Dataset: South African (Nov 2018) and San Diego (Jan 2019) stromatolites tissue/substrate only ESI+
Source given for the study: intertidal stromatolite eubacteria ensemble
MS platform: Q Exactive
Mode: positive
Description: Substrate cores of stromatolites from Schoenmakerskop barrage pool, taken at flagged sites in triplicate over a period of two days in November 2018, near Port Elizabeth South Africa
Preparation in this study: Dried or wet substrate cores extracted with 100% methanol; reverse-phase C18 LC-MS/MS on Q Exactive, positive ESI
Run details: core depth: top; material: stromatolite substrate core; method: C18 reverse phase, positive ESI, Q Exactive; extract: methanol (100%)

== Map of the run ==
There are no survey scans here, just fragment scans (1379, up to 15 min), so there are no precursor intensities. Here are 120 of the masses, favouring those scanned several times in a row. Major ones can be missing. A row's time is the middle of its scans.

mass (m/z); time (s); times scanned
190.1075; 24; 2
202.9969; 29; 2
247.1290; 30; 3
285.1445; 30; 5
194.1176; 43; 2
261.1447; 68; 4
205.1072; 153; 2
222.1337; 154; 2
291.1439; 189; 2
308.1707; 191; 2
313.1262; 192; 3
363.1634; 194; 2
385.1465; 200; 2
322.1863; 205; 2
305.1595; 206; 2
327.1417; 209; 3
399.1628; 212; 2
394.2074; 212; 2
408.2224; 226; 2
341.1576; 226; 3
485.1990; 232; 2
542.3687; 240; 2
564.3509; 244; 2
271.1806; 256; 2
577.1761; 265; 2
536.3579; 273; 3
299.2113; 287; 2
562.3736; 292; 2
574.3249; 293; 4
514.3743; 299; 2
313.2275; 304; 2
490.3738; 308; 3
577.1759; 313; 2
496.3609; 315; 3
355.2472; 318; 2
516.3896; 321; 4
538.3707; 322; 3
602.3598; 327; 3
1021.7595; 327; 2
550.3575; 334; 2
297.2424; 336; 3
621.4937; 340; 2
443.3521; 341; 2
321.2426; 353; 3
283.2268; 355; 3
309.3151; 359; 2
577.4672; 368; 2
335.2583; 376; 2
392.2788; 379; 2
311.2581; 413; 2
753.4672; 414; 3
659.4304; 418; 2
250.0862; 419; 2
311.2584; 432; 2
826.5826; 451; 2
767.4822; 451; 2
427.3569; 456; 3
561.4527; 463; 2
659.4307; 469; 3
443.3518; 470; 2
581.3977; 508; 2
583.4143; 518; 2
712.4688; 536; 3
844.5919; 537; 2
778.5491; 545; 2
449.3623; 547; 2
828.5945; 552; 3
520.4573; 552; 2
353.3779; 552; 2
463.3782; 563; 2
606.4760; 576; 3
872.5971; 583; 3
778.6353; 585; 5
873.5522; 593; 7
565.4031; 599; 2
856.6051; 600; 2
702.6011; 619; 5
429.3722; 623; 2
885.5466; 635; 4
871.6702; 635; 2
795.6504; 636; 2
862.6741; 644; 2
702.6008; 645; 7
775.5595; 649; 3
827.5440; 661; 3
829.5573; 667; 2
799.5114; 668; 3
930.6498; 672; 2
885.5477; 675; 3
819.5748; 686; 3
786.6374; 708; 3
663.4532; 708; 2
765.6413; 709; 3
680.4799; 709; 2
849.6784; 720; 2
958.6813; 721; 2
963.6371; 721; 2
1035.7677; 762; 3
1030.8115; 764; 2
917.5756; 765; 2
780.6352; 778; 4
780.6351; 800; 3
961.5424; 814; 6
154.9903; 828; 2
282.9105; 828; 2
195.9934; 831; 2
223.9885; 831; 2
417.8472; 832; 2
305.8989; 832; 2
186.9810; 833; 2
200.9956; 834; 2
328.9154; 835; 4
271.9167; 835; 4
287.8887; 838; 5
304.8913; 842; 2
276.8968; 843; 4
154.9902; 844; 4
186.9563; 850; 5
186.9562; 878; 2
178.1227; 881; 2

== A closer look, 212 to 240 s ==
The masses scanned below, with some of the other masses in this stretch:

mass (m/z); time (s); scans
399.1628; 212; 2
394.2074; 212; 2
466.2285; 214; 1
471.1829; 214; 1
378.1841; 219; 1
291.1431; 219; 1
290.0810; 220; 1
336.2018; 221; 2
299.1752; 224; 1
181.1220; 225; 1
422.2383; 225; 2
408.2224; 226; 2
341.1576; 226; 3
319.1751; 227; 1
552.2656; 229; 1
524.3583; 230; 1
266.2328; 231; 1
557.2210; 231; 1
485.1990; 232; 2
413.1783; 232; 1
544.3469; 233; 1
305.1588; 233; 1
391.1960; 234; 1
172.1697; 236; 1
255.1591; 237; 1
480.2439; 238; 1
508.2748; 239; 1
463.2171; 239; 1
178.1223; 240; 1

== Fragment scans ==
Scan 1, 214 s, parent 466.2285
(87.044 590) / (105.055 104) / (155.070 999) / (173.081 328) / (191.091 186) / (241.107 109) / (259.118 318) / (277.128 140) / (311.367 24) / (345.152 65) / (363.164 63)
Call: Likely CC(O)CC(=O)OC(C)CC(=O)OC(C)CC(=O)OC(C)CC(=O)OC(C)CC(=O)O (C20H32O11, [M+NH4]+). Estimated probability 0.74.
Candidates for C20H32O11 [M+NH4]+, with the chance of each: CC(O)CC(=O)OC(C)CC(=O)OC(C)CC(=O)OC(C)CC(=O)OC(C)CC(=O)O (0.74); none of these (0.26)
Peak assignments: m/z 87.044 C4H7O2+; m/z 105.055 C4H9O3+; m/z 155.070 C8H11O3+; m/z 173.081 C8H13O4+; m/z 191.091 C8H15O5+; m/z 241.107 C12H17O5+; m/z 259.118 C12H19O6+; m/z 277.128 C12H21O7+; m/z 363.164 C16H27O9+

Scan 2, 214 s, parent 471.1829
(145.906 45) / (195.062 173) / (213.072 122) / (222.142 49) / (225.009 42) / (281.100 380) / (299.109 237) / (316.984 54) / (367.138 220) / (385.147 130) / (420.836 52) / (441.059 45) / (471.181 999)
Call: Appears at about the same time as scan 1, and together they fit one molecule, C20H32O11, as [M+NH4]+ there and [M+Na]+ here. Likely CC(O)CC(=O)OC(C)CC(=O)OC(C)CC(=O)OC(C)CC(=O)OC(C)CC(=O)O (C20H32O11, [M+Na]+). Estimated probability 0.77. Class: Carboxylic acids and derivatives.
Candidates for C20H32O11 [M+Na]+, with the chance of each: CC(O)CC(=O)OC(C)CC(=O)OC(C)CC(=O)OC(C)CC(=O)OC(C)CC(=O)O (0.77); none of these (0.23)
Peak assignments: m/z 195.062 C8H12NaO4+; m/z 213.072 C8H14NaO5+; m/z 281.100 C12H18NaO6+; m/z 299.109 C12H20NaO7+; m/z 367.138 C18H23O8+; m/z 385.147 C16H26NaO9+; m/z 471.181 C20H32NaO11+ (precursor)

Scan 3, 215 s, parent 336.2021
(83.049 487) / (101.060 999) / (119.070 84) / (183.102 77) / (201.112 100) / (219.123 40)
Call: C15H30NO7+; most likely C15H26O7 as [M+NH4]+. No structure assigned. Estimated probability 0.99.
Peak assignments: m/z 83.049 C5H7O+; m/z 101.060 C5H9O2+; m/z 119.070 C5H11O3+; m/z 183.102 C10H15O3+; m/z 201.112 C10H17O4+

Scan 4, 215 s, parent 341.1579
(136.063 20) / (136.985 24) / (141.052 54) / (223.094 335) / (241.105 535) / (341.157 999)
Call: C15H26NaO7+; most likely C15H26O7 as [M+Na]+. No structure assigned. Estimated probability 0.97.
Peak assignments: m/z 136.985 C4H2NaO4+; m/z 141.052 C5H10NaO3+; m/z 223.094 C10H16NaO4+; m/z 241.105 C10H18NaO5+; m/z 341.157 C15H26NaO7+ (precursor)

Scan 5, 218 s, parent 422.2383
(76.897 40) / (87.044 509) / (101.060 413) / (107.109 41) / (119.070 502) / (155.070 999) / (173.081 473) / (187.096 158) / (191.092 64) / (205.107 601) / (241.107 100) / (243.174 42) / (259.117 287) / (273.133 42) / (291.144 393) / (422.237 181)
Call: C19H36NO9+; most likely C19H32O9 as [M+NH4]+. No structure assigned. Estimated probability 0.94. Class: Carboxylic acids and derivatives.
Peak assignments: m/z 87.044 C4H7O2+; m/z 101.060 C5H9O2+; m/z 119.070 C5H11O3+; m/z 155.070 C8H11O3+; m/z 173.081 C8H13O4+; m/z 187.096 C9H15O4+; m/z 191.092 C8H15O5+; m/z 205.107 C9H17O5+; m/z 243.174 C17H23O+; m/z 259.117 C12H19O6+; m/z 273.133 C13H21O6+; m/z 291.144 C13H23O7+; m/z 422.237 C19H36NO9+ (precursor)

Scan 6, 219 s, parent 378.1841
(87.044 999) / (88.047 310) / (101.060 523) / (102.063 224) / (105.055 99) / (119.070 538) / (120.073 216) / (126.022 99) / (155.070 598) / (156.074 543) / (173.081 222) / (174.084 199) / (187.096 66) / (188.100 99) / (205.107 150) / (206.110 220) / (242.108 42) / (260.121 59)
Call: Low-mass fragments fit 119.070 C5H11O3+, 105.055 C4H9O3+, 87.044 C4H7O2+.

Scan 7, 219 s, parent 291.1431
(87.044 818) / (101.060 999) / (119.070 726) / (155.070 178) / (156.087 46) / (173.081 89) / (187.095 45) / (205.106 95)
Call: C13H23O7+; most likely C13H22O7 as [M+H]+. No structure assigned. Estimated probability 0.99.
Candidates for C13H22O7 [M+H]+, with the chance of each: COC(=O)CC(C)OC(=O)CC(C)OC(=O)CC(C)O (0.18); none of these (0.82)
Peak assignments: m/z 87.044 C4H7O2+; m/z 101.060 C5H9O2+; m/z 119.070 C5H11O3+; m/z 155.070 C8H11O3+; m/z 173.081 C8H13O4+; m/z 187.095 C9H15O4+; m/z 205.106 C9H17O5+

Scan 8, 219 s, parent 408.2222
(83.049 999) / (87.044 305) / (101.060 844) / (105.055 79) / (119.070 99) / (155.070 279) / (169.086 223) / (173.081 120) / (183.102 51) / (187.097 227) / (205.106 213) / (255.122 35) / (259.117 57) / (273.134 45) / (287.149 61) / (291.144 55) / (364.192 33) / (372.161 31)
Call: C18H34NO9+; most likely C18H30O9 as [M+NH4]+. No structure assigned. Estimated probability 0.97. Class: Carboxylic acids and derivatives.
Peak assignments: m/z 83.049 C5H7O+; m/z 87.044 C4H7O2+; m/z 101.060 C5H9O2+; m/z 105.055 C4H9O3+; m/z 119.070 C5H11O3+; m/z 155.070 C8H11O3+; m/z 169.086 C9H13O3+; m/z 173.081 C8H13O4+; m/z 183.102 C10H15O3+; m/z 187.097 C9H15O4+; m/z 205.106 C9H17O5+; m/z 259.117 C12H19O6+; m/z 273.134 C13H21O6+; m/z 287.149 C14H23O6+; m/z 291.144 C13H23O7+

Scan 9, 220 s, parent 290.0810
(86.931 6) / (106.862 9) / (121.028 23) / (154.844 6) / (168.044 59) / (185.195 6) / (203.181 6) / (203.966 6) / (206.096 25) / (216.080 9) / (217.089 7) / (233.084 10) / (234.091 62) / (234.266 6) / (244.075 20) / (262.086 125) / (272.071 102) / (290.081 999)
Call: C18H12NO3+; most likely C18H11NO3 as [M+H]+. No structure assigned. Estimated probability 0.94.
Peak assignments: m/z 121.028 C7H5O2+; m/z 168.044 C11H6NO+; m/z 206.096 C15H12N+; m/z 216.080 C16H10N+; m/z 234.091 C16H12NO+; m/z 244.075 C17H10NO+; m/z 262.086 C17H12NO2+; m/z 272.071 C18H10NO2+; m/z 290.081 C18H12NO3+ (precursor)

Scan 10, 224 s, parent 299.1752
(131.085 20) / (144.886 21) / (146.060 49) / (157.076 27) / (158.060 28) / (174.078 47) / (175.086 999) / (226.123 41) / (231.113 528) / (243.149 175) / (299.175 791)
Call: Tentative composition C18H23N2O2+. Estimated probability 0.88.
Peak assignments: m/z 146.060 C9H8NO+; m/z 175.086 C10H11N2O+; m/z 226.123 C15H16NO+; m/z 231.113 C13H15N2O2+; m/z 243.149 C15H19N2O+; m/z 299.175 C18H23N2O2+ (precursor)

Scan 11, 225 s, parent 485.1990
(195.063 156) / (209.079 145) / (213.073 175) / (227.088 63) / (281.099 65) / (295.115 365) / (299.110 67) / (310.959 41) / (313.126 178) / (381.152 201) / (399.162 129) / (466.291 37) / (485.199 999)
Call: C21H34NaO11+; most likely C21H34O11 as [M+Na]+. No structure assigned. Estimated probability 1.00. Class: Carboxylic acids and derivatives.
Candidates for C21H34O11 [M+Na]+, with the chance of each: COC(=O)CC(C)OC(=O)CC(C)OC(=O)CC(C)OC(=O)CC(C)OC(=O)CC(C)O (in silico) (0.20); none of these (0.80)
Peak assignments: m/z 195.063 C8H12NaO4+; m/z 209.079 C9H14NaO4+; m/z 213.073 C8H14NaO5+; m/z 227.088 C9H16NaO5+; m/z 281.099 C12H18NaO6+; m/z 295.115 C13H20NaO6+; m/z 299.110 C12H20NaO7+; m/z 313.126 C13H22NaO7+; m/z 399.162 C17H28NaO9+; m/z 485.199 C21H34NaO11+ (precursor)

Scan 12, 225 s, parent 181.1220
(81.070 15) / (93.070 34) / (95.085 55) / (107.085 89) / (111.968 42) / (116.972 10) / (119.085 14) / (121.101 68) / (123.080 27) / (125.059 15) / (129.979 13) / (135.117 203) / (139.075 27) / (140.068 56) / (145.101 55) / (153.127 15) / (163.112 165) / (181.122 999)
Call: Likely Dihydroactinidiolide, CC1(C)CCCC2(C)OC(=O)C=C12 (C11H16O2, [M+H]+). Estimated probability 0.83. Class: Benzofurans.
Candidates for C11H16O2 [M+H]+, with the chance of each: Dihydroactinidiolide, CC1(C)CCCC2(C)OC(=O)C=C12 (0.83); none of these (0.17)
Peak assignments: m/z 81.070 C6H9+; m/z 93.070 C7H9+; m/z 95.085 C7H11+; m/z 107.085 C8H11+; m/z 119.085 C9H11+; m/z 121.101 C9H13+; m/z 123.080 C8H11O+; m/z 125.059 C7H9O2+; m/z 135.117 C10H15+; m/z 139.075 C8H11O2+; m/z 145.101 C11H13+; m/z 153.127 C10H17O+; m/z 163.112 C11H15O+; m/z 181.122 C11H17O2+ (precursor)

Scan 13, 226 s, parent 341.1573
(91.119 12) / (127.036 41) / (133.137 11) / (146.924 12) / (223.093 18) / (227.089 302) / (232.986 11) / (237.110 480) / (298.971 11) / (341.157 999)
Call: Ion formula C15H26NaO7+; adduct and structure open. Estimated probability 0.95.
Peak assignments: m/z 127.036 C4H8NaO3+; m/z 227.089 C9H16NaO5+; m/z 237.110 C11H18NaO4+; m/z 341.157 C15H26NaO7+ (precursor)

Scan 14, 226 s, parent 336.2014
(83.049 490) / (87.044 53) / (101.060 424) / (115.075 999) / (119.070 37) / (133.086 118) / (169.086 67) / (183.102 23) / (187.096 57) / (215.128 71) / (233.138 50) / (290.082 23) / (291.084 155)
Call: C15H30NO7+; most likely C15H26O7 as [M+NH4]+. No structure assigned. Estimated probability 0.98.
Peak assignments: m/z 83.049 C5H7O+; m/z 87.044 C4H7O2+; m/z 101.060 C5H9O2+; m/z 115.075 C6H11O2+; m/z 133.086 C6H13O3+; m/z 169.086 C9H13O3+; m/z 187.096 C9H15O4+; m/z 215.128 C11H19O4+; m/z 233.138 C11H21O5+

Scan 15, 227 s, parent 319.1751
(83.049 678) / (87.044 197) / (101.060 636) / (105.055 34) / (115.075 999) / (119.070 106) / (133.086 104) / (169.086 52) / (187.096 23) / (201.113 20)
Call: This mass peaks at the same time as that of scan 4, and together they fit one molecule, C15H26O7, as [M+Na]+ there and [M+H]+ here. That would make the ion C15H27O7+.
Peak assignments: m/z 83.049 C5H7O+; m/z 87.044 C4H7O2+; m/z 101.060 C5H9O2+; m/z 115.075 C6H11O2+; m/z 119.070 C5H11O3+; m/z 133.086 C6H13O3+; m/z 169.086 C9H13O3+

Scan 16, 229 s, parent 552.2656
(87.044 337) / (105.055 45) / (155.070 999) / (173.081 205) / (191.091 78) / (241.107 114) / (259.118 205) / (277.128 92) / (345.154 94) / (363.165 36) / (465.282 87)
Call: Likely CC(O)CC(=O)OC(C)CC(=O)OC(C)CC(=O)OC(C)CC(=O)OC(C)CC(=O)OC(C)CC(=O)O (C24H38O13, [M+NH4]+). Estimated probability 0.76. Class: Carboxylic acids and derivatives.
Candidates for C24H38O13 [M+NH4]+, with the chance of each: CC(O)CC(=O)OC(C)CC(=O)OC(C)CC(=O)OC(C)CC(=O)OC(C)CC(=O)OC(C)CC(=O)O (0.76); none of these (0.24)
Peak assignments: m/z 87.044 C4H7O2+; m/z 105.055 C4H9O3+; m/z 155.070 C8H11O3+; m/z 173.081 C8H13O4+; m/z 191.091 C8H15O5+; m/z 241.107 C12H17O5+; m/z 259.118 C12H19O6+; m/z 277.128 C12H21O7+; m/z 345.154 C16H25O8+

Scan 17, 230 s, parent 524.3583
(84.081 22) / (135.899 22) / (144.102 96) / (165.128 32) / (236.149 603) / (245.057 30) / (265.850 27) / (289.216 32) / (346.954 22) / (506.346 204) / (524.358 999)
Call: Tentative composition C29H50NO7+. Estimated probability 0.52.
Peak assignments: m/z 144.102 C7H14NO2+; m/z 165.128 C11H17O+; m/z 236.149 C10H22NO5+; m/z 289.216 C19H29O2+; m/z 506.346 C29H48NO6+; m/z 524.358 C29H50NO7+ (precursor)

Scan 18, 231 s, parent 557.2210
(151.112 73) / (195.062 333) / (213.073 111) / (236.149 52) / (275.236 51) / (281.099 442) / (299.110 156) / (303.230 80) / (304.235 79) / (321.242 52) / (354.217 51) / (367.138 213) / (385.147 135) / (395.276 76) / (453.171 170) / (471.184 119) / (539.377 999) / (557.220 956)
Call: Elutes with scan 16, and together they fit one molecule, C24H38O13, as [M+NH4]+ there and [M+Na]+ here. So this ion is probably C24H38NaO13+.
Peak assignments: m/z 151.112 C10H15O+; m/z 195.062 C8H12NaO4+; m/z 213.073 C8H14NaO5+; m/z 275.236 C19H31O+; m/z 281.099 C12H18NaO6+; m/z 299.110 C12H20NaO7+; m/z 321.242 C20H33O3+; m/z 385.147 C16H26NaO9+; m/z 453.171 C20H30NaO10+; m/z 557.220 C24H38NaO13+ (precursor)

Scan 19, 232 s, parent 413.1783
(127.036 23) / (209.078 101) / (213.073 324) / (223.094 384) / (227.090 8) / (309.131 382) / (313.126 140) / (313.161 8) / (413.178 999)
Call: C18H30NaO9+; most likely C18H30O9 as [M+Na]+. No structure assigned. Estimated probability 0.98.
Candidates for C18H30O9 [M+Na]+, with the chance of each: CCOC(=O)CC(C)OC(=O)CC(C)OC(=O)CC(C)OC(=O)CC(C)O (in silico) (0.19); none of these (0.81)
Peak assignments: m/z 127.036 C4H8NaO3+; m/z 209.078 C9H14NaO4+; m/z 213.073 C8H14NaO5+; m/z 223.094 C10H16NaO4+; m/z 309.131 C14H22NaO6+; m/z 313.126 C13H22NaO7+; m/z 413.178 C18H30NaO9+ (precursor)

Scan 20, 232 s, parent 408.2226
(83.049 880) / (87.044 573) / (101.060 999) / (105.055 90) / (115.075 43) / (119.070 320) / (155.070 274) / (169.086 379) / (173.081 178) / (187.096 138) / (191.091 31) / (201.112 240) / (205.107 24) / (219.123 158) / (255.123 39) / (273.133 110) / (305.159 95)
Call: C18H34NO9+; most likely C18H30O9 as [M+NH4]+. No structure assigned. Estimated probability 1.00. Class: Carboxylic acids and derivatives.
Peak assignments: m/z 83.049 C5H7O+; m/z 87.044 C4H7O2+; m/z 101.060 C5H9O2+; m/z 105.055 C4H9O3+; m/z 115.075 C6H11O2+; m/z 119.070 C5H11O3+; m/z 155.070 C8H11O3+; m/z 169.086 C9H13O3+; m/z 173.081 C8H13O4+; m/z 187.096 C9H15O4+; m/z 201.112 C10H17O4+; m/z 219.123 C10H19O5+; m/z 273.133 C13H21O6+; m/z 305.159 C14H25O7+

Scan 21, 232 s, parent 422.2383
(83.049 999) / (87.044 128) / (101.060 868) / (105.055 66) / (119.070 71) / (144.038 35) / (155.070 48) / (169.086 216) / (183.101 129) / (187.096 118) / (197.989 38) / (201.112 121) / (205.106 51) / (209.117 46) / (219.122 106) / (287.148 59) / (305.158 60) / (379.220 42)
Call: C19H36NO9+; most likely C19H32O9 as [M+NH4]+. No structure assigned. Estimated probability 0.98.
Peak assignments: m/z 83.049 C5H7O+; m/z 87.044 C4H7O2+; m/z 101.060 C5H9O2+; m/z 105.055 C4H9O3+; m/z 119.070 C5H11O3+; m/z 155.070 C8H11O3+; m/z 169.086 C9H13O3+; m/z 183.101 C10H15O3+; m/z 187.096 C9H15O4+; m/z 201.112 C10H17O4+; m/z 205.106 C9H17O5+; m/z 209.117 C12H17O3+; m/z 219.122 C10H19O5+; m/z 287.148 C14H23O6+

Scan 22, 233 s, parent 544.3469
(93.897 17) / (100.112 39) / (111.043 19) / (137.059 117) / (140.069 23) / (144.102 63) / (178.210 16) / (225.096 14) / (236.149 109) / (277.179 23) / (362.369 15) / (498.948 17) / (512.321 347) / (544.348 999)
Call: Neutral losses: CH4O to 512.321. Ranked ion formulas (unconfirmed): C28H50NO9+ 0.62. If C28H50NO9+: peaks explained: 512.321 C27H46NO8+, 277.179 C17H25O3+, 236.149 C10H22NO5+, 144.102 C7H14NO2+, 137.059 C8H9O2+, 111.043 C6H7O2+, 100.112 C6H14N+.

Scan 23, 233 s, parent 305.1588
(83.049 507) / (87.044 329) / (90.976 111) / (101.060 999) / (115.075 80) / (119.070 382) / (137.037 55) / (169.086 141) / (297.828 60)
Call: C14H25O7+; most likely C14H24O7 as [M+H]+. No structure assigned. Estimated probability 0.98.
Peak assignments: m/z 83.049 C5H7O+; m/z 87.044 C4H7O2+; m/z 101.060 C5H9O2+; m/z 115.075 C6H11O2+; m/z 119.070 C5H11O3+; m/z 169.086 C9H13O3+

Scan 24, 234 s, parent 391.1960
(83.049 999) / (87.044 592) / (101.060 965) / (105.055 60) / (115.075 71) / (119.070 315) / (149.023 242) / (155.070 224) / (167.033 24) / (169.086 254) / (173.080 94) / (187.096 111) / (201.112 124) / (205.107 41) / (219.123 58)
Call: Comes out with scan 19, and together they fit one molecule, C18H30O9, as [M+Na]+ there and [M+H]+ here. That would make the ion C18H31O9+.
Peak assignments: m/z 83.049 C5H7O+; m/z 87.044 C4H7O2+; m/z 101.060 C5H9O2+; m/z 105.055 C4H9O3+; m/z 115.075 C6H11O2+; m/z 119.070 C5H11O3+; m/z 149.023 C8H5O3+; m/z 155.070 C8H11O3+; m/z 169.086 C9H13O3+; m/z 173.080 C8H13O4+; m/z 187.096 C9H15O4+; m/z 201.112 C10H17O4+; m/z 205.107 C9H17O5+; m/z 219.123 C10H19O5+

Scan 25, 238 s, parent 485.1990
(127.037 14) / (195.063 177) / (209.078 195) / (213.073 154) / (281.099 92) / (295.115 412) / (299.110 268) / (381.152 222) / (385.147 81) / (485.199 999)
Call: C21H34NaO11+; most likely C21H34O11 as [M+Na]+. No structure assigned. Estimated probability 1.00. Class: Carboxylic acids and derivatives.
Candidates for C21H34O11 [M+Na]+, with the chance of each: COC(=O)CC(C)OC(=O)CC(C)OC(=O)CC(C)OC(=O)CC(C)OC(=O)CC(C)O (in silico) (0.23); none of these (0.77)
Peak assignments: m/z 195.063 C8H12NaO4+; m/z 209.078 C9H14NaO4+; m/z 213.073 C8H14NaO5+; m/z 281.099 C12H18NaO6+; m/z 295.115 C13H20NaO6+; m/z 299.110 C12H20NaO7+; m/z 381.152 C17H26NaO8+; m/z 385.147 C16H26NaO9+; m/z 485.199 C21H34NaO11+ (precursor)

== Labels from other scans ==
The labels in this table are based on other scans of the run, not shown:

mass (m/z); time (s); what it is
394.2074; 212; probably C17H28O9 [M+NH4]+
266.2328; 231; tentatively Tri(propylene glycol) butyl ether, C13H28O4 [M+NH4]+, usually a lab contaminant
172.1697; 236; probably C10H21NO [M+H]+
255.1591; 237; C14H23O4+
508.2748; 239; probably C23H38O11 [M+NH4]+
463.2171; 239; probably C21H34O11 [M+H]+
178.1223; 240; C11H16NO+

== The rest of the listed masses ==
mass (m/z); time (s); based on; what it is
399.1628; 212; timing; probably [M+Na]+ of the molecule that gives 394.2074 (C17H28O9)
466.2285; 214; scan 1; likely CC(O)CC(=O)OC(C)CC(=O)OC(C)CC(=O)OC(C)CC(=O)OC(C)CC(=O)O, C20H32O11 [M+NH4]+
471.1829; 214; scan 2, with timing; probably [M+Na]+ of the molecule that gives 466.2285 (C20H32O11)
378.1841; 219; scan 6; unknown
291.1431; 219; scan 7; probably C13H22O7 [M+H]+
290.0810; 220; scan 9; probably C18H11NO3 [M+H]+
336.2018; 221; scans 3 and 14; probably C15H26O7 [M+NH4]+
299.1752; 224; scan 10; tentatively C18H23N2O2+
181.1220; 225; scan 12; likely Dihydroactinidiolide, C11H16O2 [M+H]+
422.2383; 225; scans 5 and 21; probably C19H32O9 [M+NH4]+
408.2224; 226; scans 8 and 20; probably C18H30O9 [M+NH4]+
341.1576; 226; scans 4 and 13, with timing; probably [M+Na]+ of the molecule that gives 319.1751 (C15H26O7)
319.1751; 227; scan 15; probably C15H26O7 [M+H]+
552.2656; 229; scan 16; likely CC(O)CC(=O)OC(C)CC(=O)OC(C)CC(=O)OC(C)CC(=O)OC(C)CC(=O)OC(C)CC(=O)O, C24H38O13 [M+NH4]+, usually a lab contaminant
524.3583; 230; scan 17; tentatively C29H50NO7+
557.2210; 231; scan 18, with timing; probably [M+Na]+ of the molecule that gives 552.2656 (C24H38O13), usually a lab contaminant
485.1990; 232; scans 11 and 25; probably C21H34O11 [M+Na]+
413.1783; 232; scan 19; probably C18H30O9 [M+Na]+
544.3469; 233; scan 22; unknown
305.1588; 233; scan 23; probably C14H24O7 [M+H]+
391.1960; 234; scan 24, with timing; probably [M+H]+ of the molecule that gives 413.1783 (C18H30O9)
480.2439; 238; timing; probably [M+NH4]+ of the molecule that gives 463.2171 (C21H34O11)

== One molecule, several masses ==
- At 212 s, 2 masses probably come from one molecule, C17H28O9: 394.2074 [M+NH4]+ and 399.1628 [M+Na]+.
- At 214 s, 2 masses probably come from one molecule, likely CC(O)CC(=O)OC(C)CC(=O)OC(C)CC(=O)OC(C)CC(=O)OC(C)CC(=O)O (C20H32O11): 466.2285 [M+NH4]+ and 471.1829 [M+Na]+.
- At 227 s, 2 masses probably come from one molecule, C15H26O7: 319.1751 [M+H]+ and 341.1576 [M+Na]+.
- At 229 s, 2 masses probably come from one molecule, likely CC(O)CC(=O)OC(C)CC(=O)OC(C)CC(=O)OC(C)CC(=O)OC(C)CC(=O)OC(C)CC(=O)O (C24H38O13), usually a lab contaminant: 552.2656 [M+NH4]+ and 557.2210 [M+Na]+.
- At 232 s, 2 masses probably come from one molecule, C18H30O9: 413.1783 [M+Na]+ and 391.1960 [M+H]+.
- At 239 s, 2 masses probably come from one molecule, C21H34O11: 463.2171 [M+H]+ and 480.2439 [M+NH4]+.